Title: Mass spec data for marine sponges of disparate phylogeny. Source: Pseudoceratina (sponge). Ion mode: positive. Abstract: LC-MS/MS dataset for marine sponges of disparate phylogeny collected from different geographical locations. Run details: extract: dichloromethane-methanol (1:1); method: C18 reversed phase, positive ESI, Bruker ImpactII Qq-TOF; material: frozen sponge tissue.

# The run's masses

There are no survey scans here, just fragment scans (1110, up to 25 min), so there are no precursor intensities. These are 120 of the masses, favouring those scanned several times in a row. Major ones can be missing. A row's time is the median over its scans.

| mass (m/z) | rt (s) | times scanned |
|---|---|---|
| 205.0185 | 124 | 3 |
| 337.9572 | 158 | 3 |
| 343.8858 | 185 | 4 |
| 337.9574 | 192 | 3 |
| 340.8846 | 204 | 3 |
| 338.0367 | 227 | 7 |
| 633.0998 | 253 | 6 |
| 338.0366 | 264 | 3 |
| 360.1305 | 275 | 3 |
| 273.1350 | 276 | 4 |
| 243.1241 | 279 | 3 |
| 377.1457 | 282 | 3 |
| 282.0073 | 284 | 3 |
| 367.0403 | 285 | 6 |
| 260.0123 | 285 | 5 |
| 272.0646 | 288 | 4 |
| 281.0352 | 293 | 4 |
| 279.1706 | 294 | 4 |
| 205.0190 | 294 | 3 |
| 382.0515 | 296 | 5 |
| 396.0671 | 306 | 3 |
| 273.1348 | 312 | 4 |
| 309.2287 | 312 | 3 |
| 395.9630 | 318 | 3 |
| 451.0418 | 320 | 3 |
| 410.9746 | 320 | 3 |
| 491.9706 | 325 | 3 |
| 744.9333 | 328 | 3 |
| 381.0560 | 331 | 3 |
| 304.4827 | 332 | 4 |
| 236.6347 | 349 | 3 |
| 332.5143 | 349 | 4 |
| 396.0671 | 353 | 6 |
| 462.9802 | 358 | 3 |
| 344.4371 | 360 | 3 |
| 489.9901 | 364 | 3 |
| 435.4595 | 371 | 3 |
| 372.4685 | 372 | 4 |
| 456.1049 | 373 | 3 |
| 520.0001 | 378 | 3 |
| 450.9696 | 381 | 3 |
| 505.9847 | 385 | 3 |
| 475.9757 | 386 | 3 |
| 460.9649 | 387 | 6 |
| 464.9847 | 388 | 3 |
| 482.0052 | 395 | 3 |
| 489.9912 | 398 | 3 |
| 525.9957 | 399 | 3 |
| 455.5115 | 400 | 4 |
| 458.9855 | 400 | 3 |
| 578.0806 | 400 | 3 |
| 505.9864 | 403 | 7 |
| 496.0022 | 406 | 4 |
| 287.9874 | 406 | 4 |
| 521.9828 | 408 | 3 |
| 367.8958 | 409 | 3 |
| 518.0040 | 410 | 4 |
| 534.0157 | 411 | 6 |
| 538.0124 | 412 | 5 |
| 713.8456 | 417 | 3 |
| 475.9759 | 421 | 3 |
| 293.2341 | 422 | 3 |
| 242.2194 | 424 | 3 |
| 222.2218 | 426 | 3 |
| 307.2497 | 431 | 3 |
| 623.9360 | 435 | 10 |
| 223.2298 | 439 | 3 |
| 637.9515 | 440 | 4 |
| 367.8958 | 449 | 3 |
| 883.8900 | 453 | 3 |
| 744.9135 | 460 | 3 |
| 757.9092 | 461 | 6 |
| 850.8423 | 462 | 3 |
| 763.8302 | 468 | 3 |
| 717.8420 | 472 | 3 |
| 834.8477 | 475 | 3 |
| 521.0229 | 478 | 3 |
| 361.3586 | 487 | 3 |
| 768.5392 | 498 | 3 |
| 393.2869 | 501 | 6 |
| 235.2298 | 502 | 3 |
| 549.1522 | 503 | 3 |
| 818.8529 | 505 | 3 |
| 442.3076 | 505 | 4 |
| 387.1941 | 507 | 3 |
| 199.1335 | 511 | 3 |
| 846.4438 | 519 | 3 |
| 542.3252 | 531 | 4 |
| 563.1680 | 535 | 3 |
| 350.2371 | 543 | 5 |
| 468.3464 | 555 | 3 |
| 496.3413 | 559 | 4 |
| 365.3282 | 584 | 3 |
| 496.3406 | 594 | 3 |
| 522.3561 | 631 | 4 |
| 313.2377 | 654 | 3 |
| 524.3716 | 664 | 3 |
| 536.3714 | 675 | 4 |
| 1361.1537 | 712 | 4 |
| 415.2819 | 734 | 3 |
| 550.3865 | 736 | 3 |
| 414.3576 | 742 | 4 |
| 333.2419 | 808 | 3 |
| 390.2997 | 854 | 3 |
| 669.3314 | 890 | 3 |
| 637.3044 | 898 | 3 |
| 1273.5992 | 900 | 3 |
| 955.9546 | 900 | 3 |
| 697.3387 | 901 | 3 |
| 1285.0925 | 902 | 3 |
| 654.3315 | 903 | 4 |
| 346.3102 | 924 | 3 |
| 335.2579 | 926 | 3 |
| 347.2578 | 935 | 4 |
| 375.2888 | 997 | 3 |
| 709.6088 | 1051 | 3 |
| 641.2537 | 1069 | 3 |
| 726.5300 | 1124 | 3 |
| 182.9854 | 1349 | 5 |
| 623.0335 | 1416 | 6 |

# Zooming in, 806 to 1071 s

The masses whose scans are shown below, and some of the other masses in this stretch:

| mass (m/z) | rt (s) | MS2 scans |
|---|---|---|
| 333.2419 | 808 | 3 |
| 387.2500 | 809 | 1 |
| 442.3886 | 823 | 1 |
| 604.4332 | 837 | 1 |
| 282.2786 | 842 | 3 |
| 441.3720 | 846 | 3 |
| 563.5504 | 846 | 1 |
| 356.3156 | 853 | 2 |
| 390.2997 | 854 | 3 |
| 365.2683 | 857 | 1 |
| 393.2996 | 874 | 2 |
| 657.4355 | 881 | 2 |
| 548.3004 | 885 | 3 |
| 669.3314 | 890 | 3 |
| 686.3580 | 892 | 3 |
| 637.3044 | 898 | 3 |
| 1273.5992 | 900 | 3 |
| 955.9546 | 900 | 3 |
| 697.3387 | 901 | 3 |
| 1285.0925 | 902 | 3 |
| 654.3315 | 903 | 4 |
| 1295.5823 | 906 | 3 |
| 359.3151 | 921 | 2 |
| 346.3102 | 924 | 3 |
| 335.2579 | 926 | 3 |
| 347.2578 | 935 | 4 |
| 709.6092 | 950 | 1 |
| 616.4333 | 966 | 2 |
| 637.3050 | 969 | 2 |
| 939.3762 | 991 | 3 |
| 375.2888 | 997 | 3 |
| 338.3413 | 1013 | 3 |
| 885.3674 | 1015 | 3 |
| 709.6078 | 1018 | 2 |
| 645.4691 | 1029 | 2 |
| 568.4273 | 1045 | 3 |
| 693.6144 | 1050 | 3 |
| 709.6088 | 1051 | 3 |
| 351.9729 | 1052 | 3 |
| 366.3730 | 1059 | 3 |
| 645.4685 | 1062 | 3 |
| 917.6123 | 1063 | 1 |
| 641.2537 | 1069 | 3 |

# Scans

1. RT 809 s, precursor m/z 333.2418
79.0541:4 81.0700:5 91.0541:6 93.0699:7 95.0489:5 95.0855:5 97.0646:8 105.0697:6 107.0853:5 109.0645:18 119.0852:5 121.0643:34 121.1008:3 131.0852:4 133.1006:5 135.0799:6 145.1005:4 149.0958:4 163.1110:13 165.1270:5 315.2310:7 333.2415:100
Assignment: Assigned ions: 315.2310 C21H31O2+, 163.1110 C11H15O+, 121.0643 C8H9O+, 109.0645 C7H9O+, 97.0646 C6H9O+, 93.0699 C7H9+. C21H33O3+; most likely C21H32O3 as [M+H]+. No structure assigned.

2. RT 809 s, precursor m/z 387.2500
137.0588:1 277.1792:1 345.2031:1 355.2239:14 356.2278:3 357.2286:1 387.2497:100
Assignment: Assigned product ions: 355.2239 C21H32NaO3+, 345.2031 C19H30NaO4+. Best ion formula, uncertain: C22H36NaO4+.

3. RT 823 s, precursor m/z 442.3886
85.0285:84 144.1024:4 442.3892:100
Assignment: Assigned product ions: 144.1024 C7H14NO2+, 85.0285 C4H5O2+. Composition C26H52NO4+; not identified further. Class: Fatty Acyls.

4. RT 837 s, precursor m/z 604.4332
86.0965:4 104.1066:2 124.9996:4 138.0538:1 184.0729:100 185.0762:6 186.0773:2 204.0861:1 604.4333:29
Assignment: Peaks explained: 184.0729 C5H15NO4P+, 124.9996 C2H6O4P+. Lipid PC O-24:2 (C32H62NO7P, [M+H]+); chains and positions are not fixed.

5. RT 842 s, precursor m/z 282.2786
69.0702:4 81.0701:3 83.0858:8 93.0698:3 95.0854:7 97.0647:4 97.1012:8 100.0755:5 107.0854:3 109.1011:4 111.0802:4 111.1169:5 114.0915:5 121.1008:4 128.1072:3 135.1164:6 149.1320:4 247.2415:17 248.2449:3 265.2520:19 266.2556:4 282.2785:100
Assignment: Losses: H3N (ammonia) to 265.2520. [M+H]+ of FA 18:1 amide, C18H35NO; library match, given at the level the spectrum supports. The chain is known only by its carbons and double bonds. Belongs to fatty acid amide.

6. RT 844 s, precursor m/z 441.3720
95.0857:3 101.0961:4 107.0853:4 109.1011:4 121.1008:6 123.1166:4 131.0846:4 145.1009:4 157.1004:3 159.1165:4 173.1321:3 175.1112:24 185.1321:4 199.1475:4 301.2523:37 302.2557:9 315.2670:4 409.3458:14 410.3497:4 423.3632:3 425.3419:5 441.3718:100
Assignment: Peaks explained: 301.2523 C21H33O+, 175.1112 C12H15O+. C30H49O2+; most likely C30H48O2 as [M+H]+. No structure assigned.

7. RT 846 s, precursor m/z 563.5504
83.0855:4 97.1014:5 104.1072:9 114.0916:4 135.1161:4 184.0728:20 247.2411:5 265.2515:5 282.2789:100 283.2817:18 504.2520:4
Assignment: Elutes with scan 5, and the two masses fit one molecule, C18H35NO, as [M+H]+ there and [2M+H]+ here. That would make the ion C36H71N2O2+.

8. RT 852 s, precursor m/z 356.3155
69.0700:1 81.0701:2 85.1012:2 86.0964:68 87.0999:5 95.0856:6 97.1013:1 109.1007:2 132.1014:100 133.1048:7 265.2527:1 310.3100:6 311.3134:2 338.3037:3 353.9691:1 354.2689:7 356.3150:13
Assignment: [M+H]+ of C21H41NO3; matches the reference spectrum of C(CCCCCCCCCC)CCCC(=O)NC(CC(C)C)C(=O)O. Chain, branch and double-bond positions are not determined.

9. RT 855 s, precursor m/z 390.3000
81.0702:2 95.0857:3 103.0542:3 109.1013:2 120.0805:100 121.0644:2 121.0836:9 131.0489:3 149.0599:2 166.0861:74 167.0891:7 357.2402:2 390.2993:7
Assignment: Diagnostic: 120.0805 phenylalanine immonium. Neutral formula C24H39NO3 ([M+H]+); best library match Phe-C15:0, SMILES CCCCCCCCCCCCCCC(=O)NC(Cc1ccccc1)C(=O)O. Branching and double-bond position are not determined by this spectrum.

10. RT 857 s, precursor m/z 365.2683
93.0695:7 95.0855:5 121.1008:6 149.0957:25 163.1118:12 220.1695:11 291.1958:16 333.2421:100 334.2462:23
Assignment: Peaks explained: 333.2421 C21H33O3+, 149.0957 C10H13O+. C22H37O4+; most likely C22H36O4 as [M+H]+. No structure assigned.
Possible structures for C22H36O4 [M+H]+ (probability): COC1(OC)CCC2(C)C3CCC4(C)C(=O)CCC4(O)C3CCC2(C)C1 0.17; dimethyl (5E,8E,11E)-icosa-5,8,11-trienedioate, COC(=O)CCCC=CCC=CCC=CCCCCCCCC(=O)OC 0.05; methyl 18-methoxy-11-oxoicosa-12,14,16-trienoate, CCC(C=CC=CC=CC(=O)CCCCCCCCCC(=O)OC)OC 0.03; other 0.75

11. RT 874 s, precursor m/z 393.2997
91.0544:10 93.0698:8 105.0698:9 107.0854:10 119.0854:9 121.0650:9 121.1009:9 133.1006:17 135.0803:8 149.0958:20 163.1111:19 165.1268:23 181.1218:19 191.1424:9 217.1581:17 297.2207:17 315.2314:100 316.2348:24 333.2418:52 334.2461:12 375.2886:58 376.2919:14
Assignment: Fragment formulas: 375.2886 C24H39O3+, 333.2418 C21H33O3+, 315.2314 C21H31O2+, 165.1268 C11H17O+. Composition C24H41O4+; not identified further.

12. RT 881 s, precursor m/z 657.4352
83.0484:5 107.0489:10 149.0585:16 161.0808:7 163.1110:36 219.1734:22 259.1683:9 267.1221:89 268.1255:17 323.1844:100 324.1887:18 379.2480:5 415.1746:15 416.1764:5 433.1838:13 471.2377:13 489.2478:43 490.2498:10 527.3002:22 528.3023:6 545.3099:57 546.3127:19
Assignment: Tentatively CC(C)(C)c1cc(CCC(=O)OCC(CO)(CO)COC(=O)CCc2cc(C(C)(C)C)c(O)c(C(C)(C)C)c2)cc(C(C)(C)C)c1O (C39H60O8, [M+H]+). Class: Benzene and substituted derivatives.
Possible structures for C39H60O8 [M+H]+ (probability): CC(C)(C)c1cc(CCC(=O)OCC(CO)(CO)COC(=O)CCc2cc(C(C)(C)C)c(O)c(C(C)(C)C)c2)cc(C(C)(C)C)c1O 0.59; CC(C)(C)c1cc(CCC(=O)OCC(C)(COC(=O)CCc2cc(C(C)(C)C)c(O)c(C(C)(C)C)c2)C(O)O)cc(C(C)(C)C)c1O 0.04; other 0.37

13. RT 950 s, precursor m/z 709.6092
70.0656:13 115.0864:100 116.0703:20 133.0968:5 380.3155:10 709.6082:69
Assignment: Fragments: 116.0703 C5H10NO2+, 115.0864 C5H11N2O+. Best ion formula, uncertain: C42H81N2O6+.
Possible structures for C42H80N2O6 [M+H]+ (probability): CCCCCCCCCCCCCCCC(CC(=O)NC(CCCN)C(=O)O)OC(=O)CC(O)CCCCCCCC1CC1CCCCCC 0.44; other 0.56

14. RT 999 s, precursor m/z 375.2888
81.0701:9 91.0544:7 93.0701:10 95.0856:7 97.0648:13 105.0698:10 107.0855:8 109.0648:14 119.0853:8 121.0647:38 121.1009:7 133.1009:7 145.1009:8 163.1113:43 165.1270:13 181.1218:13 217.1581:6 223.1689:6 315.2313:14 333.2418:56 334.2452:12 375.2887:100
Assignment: Assigned ions: 333.2418 C21H33O3+, 315.2313 C21H31O2+, 163.1113 C11H15O+, 121.0647 C8H9O+. Best ion formula, uncertain: C24H39O3+.

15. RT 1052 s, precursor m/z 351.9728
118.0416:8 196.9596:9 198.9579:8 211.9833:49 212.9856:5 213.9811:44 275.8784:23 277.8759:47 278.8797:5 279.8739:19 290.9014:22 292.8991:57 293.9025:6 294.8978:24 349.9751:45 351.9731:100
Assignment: Likely inorganic or metal-containing ion.

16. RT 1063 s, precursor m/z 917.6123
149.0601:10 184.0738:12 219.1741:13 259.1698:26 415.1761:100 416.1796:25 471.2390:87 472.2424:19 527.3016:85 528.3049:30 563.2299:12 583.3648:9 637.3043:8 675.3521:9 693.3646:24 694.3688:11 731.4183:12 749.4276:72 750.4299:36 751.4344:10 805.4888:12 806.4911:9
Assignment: Assigned product ions: 749.4276 C44H61O10+, 527.3016 C31H43O7+, 471.2390 C27H35O7+, 415.1761 C23H27O7+. Tentatively CC(C)(C)c1cc(CCC(=O)OCC(CO)(COC(=O)CCc2cc(C(C)(C)C)c(O)c(C(C)(C)C)c2)COC(=O)CCc2cc(C(C)(C)C)c(O)c(C(C)(C)C)c2)cc(C(C)(C)C)c1O (C56H84O10, [M+H]+).
Possible structures for C56H84O10 [M+H]+ (probability): CC(C)(C)c1cc(CCC(=O)OCC(CO)(COC(=O)CCc2cc(C(C)(C)C)c(O)c(C(C)(C)C)c2)COC(=O)CCc2cc(C(C)(C)C)c(O)c(C(C)(C)C)c2)cc(C(C)(C)C)c1O 0.65; other 0.35

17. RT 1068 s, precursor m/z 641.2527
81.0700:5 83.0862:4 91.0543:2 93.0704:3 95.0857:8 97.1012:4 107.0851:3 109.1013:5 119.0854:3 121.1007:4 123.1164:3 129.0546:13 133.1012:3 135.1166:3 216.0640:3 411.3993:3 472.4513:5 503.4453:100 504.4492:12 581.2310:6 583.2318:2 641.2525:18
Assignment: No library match. Formula: undetermined. By mass alone: 109.1013 C8H13+, 95.0857 C7H11+, 81.0700 C6H9+.

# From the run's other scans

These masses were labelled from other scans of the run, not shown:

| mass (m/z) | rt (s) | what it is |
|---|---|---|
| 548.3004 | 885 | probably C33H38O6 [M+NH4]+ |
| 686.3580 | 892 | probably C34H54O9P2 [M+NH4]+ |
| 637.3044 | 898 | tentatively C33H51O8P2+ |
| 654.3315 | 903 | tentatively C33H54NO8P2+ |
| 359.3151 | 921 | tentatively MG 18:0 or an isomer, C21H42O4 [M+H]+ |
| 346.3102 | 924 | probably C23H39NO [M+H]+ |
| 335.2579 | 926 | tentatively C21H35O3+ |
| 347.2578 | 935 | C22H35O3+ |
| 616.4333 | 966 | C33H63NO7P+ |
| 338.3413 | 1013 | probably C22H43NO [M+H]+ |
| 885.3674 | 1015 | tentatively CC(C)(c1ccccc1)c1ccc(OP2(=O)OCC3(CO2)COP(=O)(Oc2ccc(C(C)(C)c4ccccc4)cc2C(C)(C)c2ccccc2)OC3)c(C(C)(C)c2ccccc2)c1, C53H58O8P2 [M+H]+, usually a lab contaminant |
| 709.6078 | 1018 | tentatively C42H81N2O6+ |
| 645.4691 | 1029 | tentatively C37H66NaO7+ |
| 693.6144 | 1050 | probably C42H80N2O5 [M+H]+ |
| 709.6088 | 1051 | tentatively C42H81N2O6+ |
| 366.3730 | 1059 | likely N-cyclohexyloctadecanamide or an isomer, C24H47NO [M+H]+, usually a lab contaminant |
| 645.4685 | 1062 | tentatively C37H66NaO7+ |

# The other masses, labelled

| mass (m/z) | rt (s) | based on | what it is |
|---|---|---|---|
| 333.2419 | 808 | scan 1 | probably C21H32O3 [M+H]+ |
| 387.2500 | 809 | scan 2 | tentatively C22H36NaO4+ |
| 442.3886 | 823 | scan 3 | C26H52NO4+ |
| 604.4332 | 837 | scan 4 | PC O-24:2, C32H62NO7P [M+H]+ |
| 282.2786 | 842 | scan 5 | putatively FA 18:1 amide, C18H35NO [M+H]+, usually a lab contaminant |
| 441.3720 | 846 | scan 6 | probably C30H48O2 [M+H]+ |
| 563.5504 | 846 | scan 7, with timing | probably [2M+H]+ of the molecule that gives 282.2786 (putatively FA 18:1 amide), usually a lab contaminant |
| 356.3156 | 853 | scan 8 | putatively CCCCCCCCCCCCCCC(=O)NC(CC(C)C)C(=O)O or an isomer, C21H41NO3 [M+H]+ |
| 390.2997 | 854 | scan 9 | putatively Phe-C15:0 or an isomer, C24H39NO3 [M+H]+ |
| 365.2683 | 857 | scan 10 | probably C22H36O4 [M+H]+ |
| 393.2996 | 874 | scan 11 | C24H41O4+ |
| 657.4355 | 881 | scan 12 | tentatively CC(C)(C)c1cc(CCC(=O)OCC(CO)(CO)COC(=O)CCc2cc(C(C)(C)C)c(O)c(C(C)(C)C)c2)cc(C(C)(C)C)c1O, C39H60O8 [M+H]+, usually a lab contaminant |
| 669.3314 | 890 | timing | probably [M+H]+ of the molecule that gives 686.3580 (C34H54O9P2) |
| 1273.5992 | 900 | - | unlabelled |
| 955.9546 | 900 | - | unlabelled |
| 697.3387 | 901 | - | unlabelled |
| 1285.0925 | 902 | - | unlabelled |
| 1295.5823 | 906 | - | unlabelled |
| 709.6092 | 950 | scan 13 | tentatively C42H81N2O6+ |
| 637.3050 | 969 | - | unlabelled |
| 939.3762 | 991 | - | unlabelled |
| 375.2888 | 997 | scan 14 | tentatively C24H39O3+ |
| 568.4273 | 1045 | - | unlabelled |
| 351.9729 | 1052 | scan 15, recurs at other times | probably an inorganic or metal-containing ion (perhaps background, or a peak's tail) |
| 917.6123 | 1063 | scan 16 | tentatively CC(C)(C)c1cc(CCC(=O)OCC(CO)(COC(=O)CCc2cc(C(C)(C)C)c(O)c(C(C)(C)C)c2)COC(=O)CCc2cc(C(C)(C)C)c(O)c(C(C)(C)C)c2)cc(C(C)(C)C)c1O, C56H84O10 [M+H]+, usually a lab contaminant |
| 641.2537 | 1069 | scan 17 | unlabelled |

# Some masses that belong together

- At 842 s, 2 masses probably come from one molecule, putatively FA 18:1 amide (C18H35NO), usually a lab contaminant: 282.2786 [M+H]+ and 563.5504 [2M+H]+.
- At 892 s, 2 masses probably come from one molecule, C34H54O9P2: 686.3580 [M+NH4]+ and 669.3314 [M+H]+.